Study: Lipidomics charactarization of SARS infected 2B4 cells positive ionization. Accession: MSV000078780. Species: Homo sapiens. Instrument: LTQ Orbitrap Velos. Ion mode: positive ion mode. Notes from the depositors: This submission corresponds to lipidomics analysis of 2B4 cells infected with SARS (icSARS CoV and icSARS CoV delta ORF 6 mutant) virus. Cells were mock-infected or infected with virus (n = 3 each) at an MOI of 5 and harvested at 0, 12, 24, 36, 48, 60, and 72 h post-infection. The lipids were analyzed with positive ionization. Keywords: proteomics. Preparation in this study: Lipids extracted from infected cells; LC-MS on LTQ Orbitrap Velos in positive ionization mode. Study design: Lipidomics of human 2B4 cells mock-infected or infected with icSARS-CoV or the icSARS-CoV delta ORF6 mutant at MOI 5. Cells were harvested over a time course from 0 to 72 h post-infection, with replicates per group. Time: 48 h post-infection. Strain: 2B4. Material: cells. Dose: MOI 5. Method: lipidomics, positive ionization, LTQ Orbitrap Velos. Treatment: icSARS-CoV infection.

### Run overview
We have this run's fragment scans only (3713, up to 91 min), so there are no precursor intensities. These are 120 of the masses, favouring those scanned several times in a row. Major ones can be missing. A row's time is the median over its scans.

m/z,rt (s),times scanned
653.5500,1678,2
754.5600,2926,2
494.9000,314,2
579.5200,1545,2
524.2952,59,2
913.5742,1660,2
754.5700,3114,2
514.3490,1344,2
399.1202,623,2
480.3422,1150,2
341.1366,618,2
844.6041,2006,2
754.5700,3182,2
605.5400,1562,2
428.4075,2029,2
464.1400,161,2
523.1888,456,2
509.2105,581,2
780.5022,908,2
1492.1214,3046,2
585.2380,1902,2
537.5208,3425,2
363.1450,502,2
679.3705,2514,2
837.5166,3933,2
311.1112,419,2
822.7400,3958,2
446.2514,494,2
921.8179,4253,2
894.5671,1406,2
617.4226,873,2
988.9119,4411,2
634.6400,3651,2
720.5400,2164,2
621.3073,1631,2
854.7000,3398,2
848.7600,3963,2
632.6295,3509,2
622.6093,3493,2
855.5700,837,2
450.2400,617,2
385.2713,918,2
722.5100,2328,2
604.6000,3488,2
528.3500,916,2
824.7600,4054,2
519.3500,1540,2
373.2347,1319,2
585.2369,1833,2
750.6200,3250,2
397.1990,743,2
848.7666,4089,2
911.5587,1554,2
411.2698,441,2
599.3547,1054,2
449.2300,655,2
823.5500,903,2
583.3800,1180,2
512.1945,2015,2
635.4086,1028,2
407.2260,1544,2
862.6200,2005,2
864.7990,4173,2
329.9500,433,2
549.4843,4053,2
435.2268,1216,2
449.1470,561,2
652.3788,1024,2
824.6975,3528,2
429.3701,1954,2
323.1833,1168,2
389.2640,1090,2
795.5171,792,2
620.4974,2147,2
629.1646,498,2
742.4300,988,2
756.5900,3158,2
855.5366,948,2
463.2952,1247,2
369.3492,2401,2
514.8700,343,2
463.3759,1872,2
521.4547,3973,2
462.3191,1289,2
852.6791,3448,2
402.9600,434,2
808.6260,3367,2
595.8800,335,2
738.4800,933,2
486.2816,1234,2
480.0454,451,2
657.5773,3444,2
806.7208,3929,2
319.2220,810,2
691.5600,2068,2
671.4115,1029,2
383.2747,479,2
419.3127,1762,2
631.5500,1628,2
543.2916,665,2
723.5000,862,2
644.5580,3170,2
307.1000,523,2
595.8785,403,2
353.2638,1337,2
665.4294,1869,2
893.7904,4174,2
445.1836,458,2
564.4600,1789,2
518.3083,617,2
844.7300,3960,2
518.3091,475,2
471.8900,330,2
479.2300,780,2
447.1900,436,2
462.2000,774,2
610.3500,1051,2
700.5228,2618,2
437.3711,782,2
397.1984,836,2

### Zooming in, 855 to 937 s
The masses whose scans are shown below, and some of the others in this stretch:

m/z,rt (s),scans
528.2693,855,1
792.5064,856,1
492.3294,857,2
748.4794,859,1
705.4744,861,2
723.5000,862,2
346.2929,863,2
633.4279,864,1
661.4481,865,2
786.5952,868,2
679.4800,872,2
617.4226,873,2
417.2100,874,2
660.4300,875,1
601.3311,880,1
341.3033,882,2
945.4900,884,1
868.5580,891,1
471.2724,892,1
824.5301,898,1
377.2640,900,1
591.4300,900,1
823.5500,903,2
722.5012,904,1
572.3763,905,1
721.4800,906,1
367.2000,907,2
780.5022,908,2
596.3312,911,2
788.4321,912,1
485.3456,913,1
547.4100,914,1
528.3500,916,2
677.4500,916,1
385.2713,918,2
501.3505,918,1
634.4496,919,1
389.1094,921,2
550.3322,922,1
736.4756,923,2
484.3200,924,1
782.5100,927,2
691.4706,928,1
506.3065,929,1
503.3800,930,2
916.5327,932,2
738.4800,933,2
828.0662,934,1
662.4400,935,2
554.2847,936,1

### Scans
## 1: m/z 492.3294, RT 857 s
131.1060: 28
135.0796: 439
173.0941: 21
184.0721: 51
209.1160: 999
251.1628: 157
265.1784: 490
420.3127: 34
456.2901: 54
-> Likely formula C28H42O6 ([M+NH4]+, ion C28H46NO6+). (p = 0.98). Class: Benzene and substituted derivatives.
Annotated peaks:
  m/z 265.1784 C16H25O3+
  m/z 251.1628 C15H23O3+
  m/z 209.1160 C12H17O3+
  m/z 135.0796 C9H11O+
Ranked candidates for C28H42O6 [M+NH4]+:
  CC(C)OCC(O)COc1ccc(C(C)(C)c2ccc(OCC(O)COC(C)(C)C)cc2)cc1 0.20
  CCC(C)OCC(O)COc1ccc(C(C)(C)c2ccc(OCC(O)COC(C)C)cc2)cc1 0.14
  something else 0.66

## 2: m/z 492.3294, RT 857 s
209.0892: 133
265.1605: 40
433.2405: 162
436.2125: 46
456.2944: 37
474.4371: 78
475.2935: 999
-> The ion is C28H46NO6+. This scan alone may not settle the call.

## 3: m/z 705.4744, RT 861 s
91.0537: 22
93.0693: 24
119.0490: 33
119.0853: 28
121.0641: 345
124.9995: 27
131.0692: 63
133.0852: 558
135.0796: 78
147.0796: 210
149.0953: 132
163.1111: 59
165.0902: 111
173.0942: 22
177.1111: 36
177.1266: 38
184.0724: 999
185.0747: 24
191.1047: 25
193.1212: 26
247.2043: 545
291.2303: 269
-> Fragments with one fitting formula: 163.1111 C11H15O+, 149.0953 C10H13O+, 135.0796 C9H11O+, 133.0852 C6H13O3+, 121.0641 C8H9O+. No confident formula. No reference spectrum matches.

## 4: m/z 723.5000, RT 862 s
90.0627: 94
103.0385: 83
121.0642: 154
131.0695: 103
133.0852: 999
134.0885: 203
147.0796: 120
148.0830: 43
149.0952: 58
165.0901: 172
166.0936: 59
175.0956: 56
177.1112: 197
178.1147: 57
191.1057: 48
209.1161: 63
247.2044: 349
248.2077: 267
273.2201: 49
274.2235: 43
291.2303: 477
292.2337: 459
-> Fragments with one fitting formula: 149.0952 C10H13O+, 133.0852 C6H13O3+, 131.0695 C6H11O3+, 121.0642 C8H9O+, 103.0385 C4H7O3+. No confident formula. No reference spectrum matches.

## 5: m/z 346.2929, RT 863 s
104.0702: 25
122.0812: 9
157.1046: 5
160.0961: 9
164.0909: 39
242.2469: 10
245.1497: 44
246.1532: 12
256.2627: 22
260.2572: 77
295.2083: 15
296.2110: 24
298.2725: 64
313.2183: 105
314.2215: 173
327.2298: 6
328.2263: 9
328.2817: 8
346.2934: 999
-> Tentative composition C19H40NO4+. This scan alone may not settle the call.

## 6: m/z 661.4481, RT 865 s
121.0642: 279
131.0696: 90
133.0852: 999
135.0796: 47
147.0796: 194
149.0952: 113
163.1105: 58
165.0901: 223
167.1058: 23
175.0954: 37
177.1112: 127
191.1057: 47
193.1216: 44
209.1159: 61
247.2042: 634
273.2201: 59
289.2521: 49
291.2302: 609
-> Tentatively CCCCCCCCCc1ccc(OCCOCCOCCOCCOCCOCCOCCOCCOCCOCCO)cc1 or a related isomer (C35H64O11, [M+H]+). (p = 0.52).
Annotated peaks:
  m/z 291.2302 C19H31O2+
  m/z 289.2521 C20H33O+
  m/z 273.2201 C19H29O+
  m/z 247.2042 C17H27O+
  m/z 209.1159 C12H17O3+
  m/z 193.1216 C12H17O2+
  m/z 191.1057 C12H15O2+
  m/z 177.1112 C8H17O4+
  m/z 165.0901 C10H13O2+
  m/z 163.1105 C11H15O+
  m/z 149.0952 C10H13O+
  m/z 147.0796 C10H11O+
  m/z 135.0796 C9H11O+
  m/z 133.0852 C6H13O3+
  m/z 131.0696 C6H11O3+
  m/z 121.0642 C8H9O+
Ranked candidates for C35H64O11 [M+H]+:
  CCCCCCCCCc1ccc(OCCOCCOCCOCCOCCOCCOCCOCCOCCOCCO)cc1 0.41
  CCCCCCCCCc1ccccc1OCCOCCOCCOCCOCCOCCOCCOCCOCCOCCO 0.04
  something else 0.55

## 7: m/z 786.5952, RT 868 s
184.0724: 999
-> The ion is C44H85NO8P+. (p = 1.00). Class: Glycerophospholipids.
Annotated peaks:
  m/z 184.0724 C5H15NO4P+

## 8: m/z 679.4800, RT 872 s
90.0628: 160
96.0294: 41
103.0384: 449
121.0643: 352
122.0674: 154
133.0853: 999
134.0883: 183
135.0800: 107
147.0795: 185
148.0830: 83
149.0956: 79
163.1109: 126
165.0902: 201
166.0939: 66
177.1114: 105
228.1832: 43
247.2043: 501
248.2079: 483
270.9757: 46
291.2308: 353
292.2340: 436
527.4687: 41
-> Fragments with one fitting formula: 163.1109 C11H15O+, 149.0956 C10H13O+, 135.0800 C9H11O+, 133.0853 C6H13O3+, 121.0643 C8H9O+, 103.0384 C4H7O3+. No confident formula. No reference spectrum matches.

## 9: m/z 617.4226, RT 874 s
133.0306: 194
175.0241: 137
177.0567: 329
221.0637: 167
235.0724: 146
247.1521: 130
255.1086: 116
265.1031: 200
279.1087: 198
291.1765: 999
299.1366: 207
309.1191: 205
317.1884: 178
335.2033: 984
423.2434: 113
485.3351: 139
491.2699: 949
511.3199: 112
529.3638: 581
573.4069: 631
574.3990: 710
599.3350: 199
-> The ion is C33H61O10+. This scan alone may not settle the call. Some main peaks are unassigned, so the spectrum may be mixed.

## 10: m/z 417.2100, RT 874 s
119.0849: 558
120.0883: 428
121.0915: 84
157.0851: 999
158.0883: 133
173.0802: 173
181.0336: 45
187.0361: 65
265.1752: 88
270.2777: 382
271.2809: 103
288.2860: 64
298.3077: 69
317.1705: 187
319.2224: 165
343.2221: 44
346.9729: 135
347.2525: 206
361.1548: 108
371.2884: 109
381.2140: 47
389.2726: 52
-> Fragments with one fitting formula: 157.0851 C8H13O3+, 119.0849 C9H11+. No confident formula. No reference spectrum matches.

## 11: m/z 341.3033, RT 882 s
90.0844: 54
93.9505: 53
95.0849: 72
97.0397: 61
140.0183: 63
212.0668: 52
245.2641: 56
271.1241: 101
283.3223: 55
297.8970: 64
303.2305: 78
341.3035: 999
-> The ion is C21H41O3+. This scan alone may not settle the call.

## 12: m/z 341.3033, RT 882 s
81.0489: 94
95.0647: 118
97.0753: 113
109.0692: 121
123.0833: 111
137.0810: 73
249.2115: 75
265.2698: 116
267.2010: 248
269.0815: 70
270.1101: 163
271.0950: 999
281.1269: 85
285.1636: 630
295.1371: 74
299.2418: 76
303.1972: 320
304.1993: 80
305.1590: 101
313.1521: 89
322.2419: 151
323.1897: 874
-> The ion is C21H41O3+. This scan alone may not settle the call. Some main peaks are unassigned, so the spectrum may be mixed.

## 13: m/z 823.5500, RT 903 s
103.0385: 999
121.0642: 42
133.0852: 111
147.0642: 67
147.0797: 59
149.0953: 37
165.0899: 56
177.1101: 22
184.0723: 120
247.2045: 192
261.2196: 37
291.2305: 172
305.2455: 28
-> Fragments with one fitting formula: 133.0852 C6H13O3+, 103.0385 C4H7O3+. No confident formula. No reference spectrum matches.

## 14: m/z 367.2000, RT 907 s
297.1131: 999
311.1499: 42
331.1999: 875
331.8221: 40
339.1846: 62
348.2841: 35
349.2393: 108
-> Ranked ion formulas (unconfirmed): C22H27N2O3+ 0.29. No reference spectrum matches.

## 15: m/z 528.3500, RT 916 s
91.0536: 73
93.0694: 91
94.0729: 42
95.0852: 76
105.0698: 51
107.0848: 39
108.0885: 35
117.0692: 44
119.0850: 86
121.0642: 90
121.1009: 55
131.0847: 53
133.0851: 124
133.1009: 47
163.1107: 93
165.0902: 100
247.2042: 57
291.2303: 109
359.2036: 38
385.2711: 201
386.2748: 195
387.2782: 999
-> Fragments with one fitting formula: 133.0851 C6H13O3+, 131.0847 C10H11+, 121.1009 C9H13+, 121.0642 C8H9O+, 119.0850 C9H11+, 105.0698 C8H9+, 95.0852 C7H11+, 93.0694 C7H9+, 91.0536 C7H7+. No confident formula. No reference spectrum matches.

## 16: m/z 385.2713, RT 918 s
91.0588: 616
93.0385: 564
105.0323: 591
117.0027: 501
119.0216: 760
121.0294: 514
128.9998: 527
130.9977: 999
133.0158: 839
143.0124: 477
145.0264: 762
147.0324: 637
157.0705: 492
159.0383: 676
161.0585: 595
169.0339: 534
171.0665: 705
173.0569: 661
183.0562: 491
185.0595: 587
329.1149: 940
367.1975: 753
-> Tentative composition C25H37O3+. Some main peaks are unassigned, so the spectrum may be mixed.

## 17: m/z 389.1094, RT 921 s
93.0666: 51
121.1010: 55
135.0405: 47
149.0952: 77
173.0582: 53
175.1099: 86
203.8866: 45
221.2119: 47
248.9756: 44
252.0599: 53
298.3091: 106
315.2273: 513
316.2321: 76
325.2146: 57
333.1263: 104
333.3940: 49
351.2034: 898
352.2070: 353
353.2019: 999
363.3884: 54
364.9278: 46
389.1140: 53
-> Fragments with one fitting formula: 149.0952 C10H13O+, 121.1010 C9H13+. No confident formula. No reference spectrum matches.

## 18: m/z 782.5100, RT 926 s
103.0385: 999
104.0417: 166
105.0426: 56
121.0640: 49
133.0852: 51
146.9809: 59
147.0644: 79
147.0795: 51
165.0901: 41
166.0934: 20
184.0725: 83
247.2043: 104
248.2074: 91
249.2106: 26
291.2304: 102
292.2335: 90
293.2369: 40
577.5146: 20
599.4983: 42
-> Fragments with one fitting formula: 133.0852 C6H13O3+, 103.0385 C4H7O3+. No confident formula. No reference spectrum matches.

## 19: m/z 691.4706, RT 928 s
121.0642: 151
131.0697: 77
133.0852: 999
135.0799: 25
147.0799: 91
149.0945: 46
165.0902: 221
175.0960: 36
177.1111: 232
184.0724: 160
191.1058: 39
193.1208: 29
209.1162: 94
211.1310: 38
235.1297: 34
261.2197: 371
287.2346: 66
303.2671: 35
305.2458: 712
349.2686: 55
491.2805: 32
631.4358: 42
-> Fragments with one fitting formula: 133.0852 C6H13O3+, 131.0697 C6H11O3+, 121.0642 C8H9O+. Ranked ion formulas (unconfirmed): C35H67N2O11+ 0.18. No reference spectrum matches.

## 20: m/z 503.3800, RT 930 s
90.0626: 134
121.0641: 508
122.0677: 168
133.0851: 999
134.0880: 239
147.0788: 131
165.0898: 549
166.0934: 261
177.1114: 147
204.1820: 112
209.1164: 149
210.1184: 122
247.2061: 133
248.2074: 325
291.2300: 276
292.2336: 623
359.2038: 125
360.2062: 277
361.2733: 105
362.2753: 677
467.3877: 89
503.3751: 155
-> Tentative composition C30H51N2O4+. This scan alone may not settle the call. (p = 0.62).
Annotated peaks:
  m/z 361.2733 C23H37O3+ (C7H14N2O lost)
  m/z 291.2300 C19H31O2+
  m/z 209.1164 C12H17O3+
  m/z 165.0898 C10H13O2+
  m/z 147.0788 C10H11O+
  m/z 121.0641 C8H9O+

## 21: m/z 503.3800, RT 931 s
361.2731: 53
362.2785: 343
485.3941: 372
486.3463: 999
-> Tentative composition C30H51N2O4+. This scan alone may not settle the call.

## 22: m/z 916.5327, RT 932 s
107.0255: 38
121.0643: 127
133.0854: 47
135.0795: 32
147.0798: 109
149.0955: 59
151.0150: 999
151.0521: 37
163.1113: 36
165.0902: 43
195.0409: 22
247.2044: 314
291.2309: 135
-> Fragments with one fitting formula: 149.0955 C10H13O+, 121.0643 C8H9O+. No confident formula. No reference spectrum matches.

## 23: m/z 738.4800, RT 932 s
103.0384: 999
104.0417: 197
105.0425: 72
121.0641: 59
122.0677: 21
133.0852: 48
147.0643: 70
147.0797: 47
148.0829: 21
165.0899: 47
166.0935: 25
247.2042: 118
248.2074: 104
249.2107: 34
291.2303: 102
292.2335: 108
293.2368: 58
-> Fragments with one fitting formula: 121.0641 C8H9O+, 103.0384 C4H7O3+. No confident formula. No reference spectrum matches.

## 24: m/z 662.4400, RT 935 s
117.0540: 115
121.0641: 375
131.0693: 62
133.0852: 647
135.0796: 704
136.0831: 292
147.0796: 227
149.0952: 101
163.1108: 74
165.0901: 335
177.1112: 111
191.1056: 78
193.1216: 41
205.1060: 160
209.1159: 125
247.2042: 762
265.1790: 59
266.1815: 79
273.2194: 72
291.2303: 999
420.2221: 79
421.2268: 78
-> Fragments with one fitting formula: 163.1108 C11H15O+, 149.0952 C10H13O+, 135.0796 C9H11O+, 133.0852 C6H13O3+, 121.0641 C8H9O+, 117.0540 C5H9O3+. No confident formula. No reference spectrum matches. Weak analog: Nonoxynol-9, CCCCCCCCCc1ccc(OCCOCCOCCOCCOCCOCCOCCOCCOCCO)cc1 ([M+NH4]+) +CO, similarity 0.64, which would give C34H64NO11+.

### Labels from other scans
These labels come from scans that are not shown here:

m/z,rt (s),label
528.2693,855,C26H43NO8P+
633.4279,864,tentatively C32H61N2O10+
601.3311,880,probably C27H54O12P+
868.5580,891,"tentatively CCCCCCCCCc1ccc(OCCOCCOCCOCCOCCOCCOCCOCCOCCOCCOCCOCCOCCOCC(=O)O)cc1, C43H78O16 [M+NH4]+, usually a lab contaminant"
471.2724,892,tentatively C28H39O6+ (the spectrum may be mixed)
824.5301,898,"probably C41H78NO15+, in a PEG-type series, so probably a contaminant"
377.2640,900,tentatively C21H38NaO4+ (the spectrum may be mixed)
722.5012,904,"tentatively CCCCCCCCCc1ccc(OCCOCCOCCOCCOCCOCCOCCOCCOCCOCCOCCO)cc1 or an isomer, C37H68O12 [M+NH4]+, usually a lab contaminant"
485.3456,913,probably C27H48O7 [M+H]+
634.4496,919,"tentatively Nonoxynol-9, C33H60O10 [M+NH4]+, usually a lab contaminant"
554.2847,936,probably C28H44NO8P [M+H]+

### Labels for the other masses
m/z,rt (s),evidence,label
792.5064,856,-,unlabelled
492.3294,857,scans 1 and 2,probably C28H42O6 [M+NH4]+
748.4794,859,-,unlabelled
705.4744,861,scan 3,unlabelled
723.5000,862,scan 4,unlabelled
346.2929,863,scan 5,tentatively C19H40NO4+
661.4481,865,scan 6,"tentatively CCCCCCCCCc1ccc(OCCOCCOCCOCCOCCOCCOCCOCCOCCOCCO)cc1 or an isomer, C35H64O11 [M+H]+, usually a lab contaminant"
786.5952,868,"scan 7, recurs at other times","C44H85NO8P+ (perhaps background, or a peak's tail)"
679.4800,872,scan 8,unlabelled
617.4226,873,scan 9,probably C33H61O10+ (the spectrum may be mixed)
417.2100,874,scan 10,unlabelled
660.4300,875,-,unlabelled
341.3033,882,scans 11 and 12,probably C21H41O3+
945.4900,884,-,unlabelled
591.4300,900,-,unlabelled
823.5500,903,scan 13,unlabelled
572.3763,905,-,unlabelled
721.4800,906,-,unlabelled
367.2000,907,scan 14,unlabelled
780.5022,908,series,"likely a PEG-type polymer or detergent, in a series 44.026 Da apart in neutral mass"
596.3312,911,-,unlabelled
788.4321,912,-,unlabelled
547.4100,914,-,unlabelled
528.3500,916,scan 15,unlabelled
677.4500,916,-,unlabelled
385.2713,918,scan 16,tentatively C25H37O3+ (the spectrum may be mixed)
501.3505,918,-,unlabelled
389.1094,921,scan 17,unlabelled
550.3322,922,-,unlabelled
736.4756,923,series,"likely a PEG-type polymer or detergent, in a series 44.026 Da apart in neutral mass"
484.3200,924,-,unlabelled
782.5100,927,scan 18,unlabelled
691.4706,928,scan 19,unlabelled
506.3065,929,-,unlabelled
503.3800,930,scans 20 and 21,tentatively C30H51N2O4+
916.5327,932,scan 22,unlabelled
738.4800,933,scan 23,unlabelled
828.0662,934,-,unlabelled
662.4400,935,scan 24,unlabelled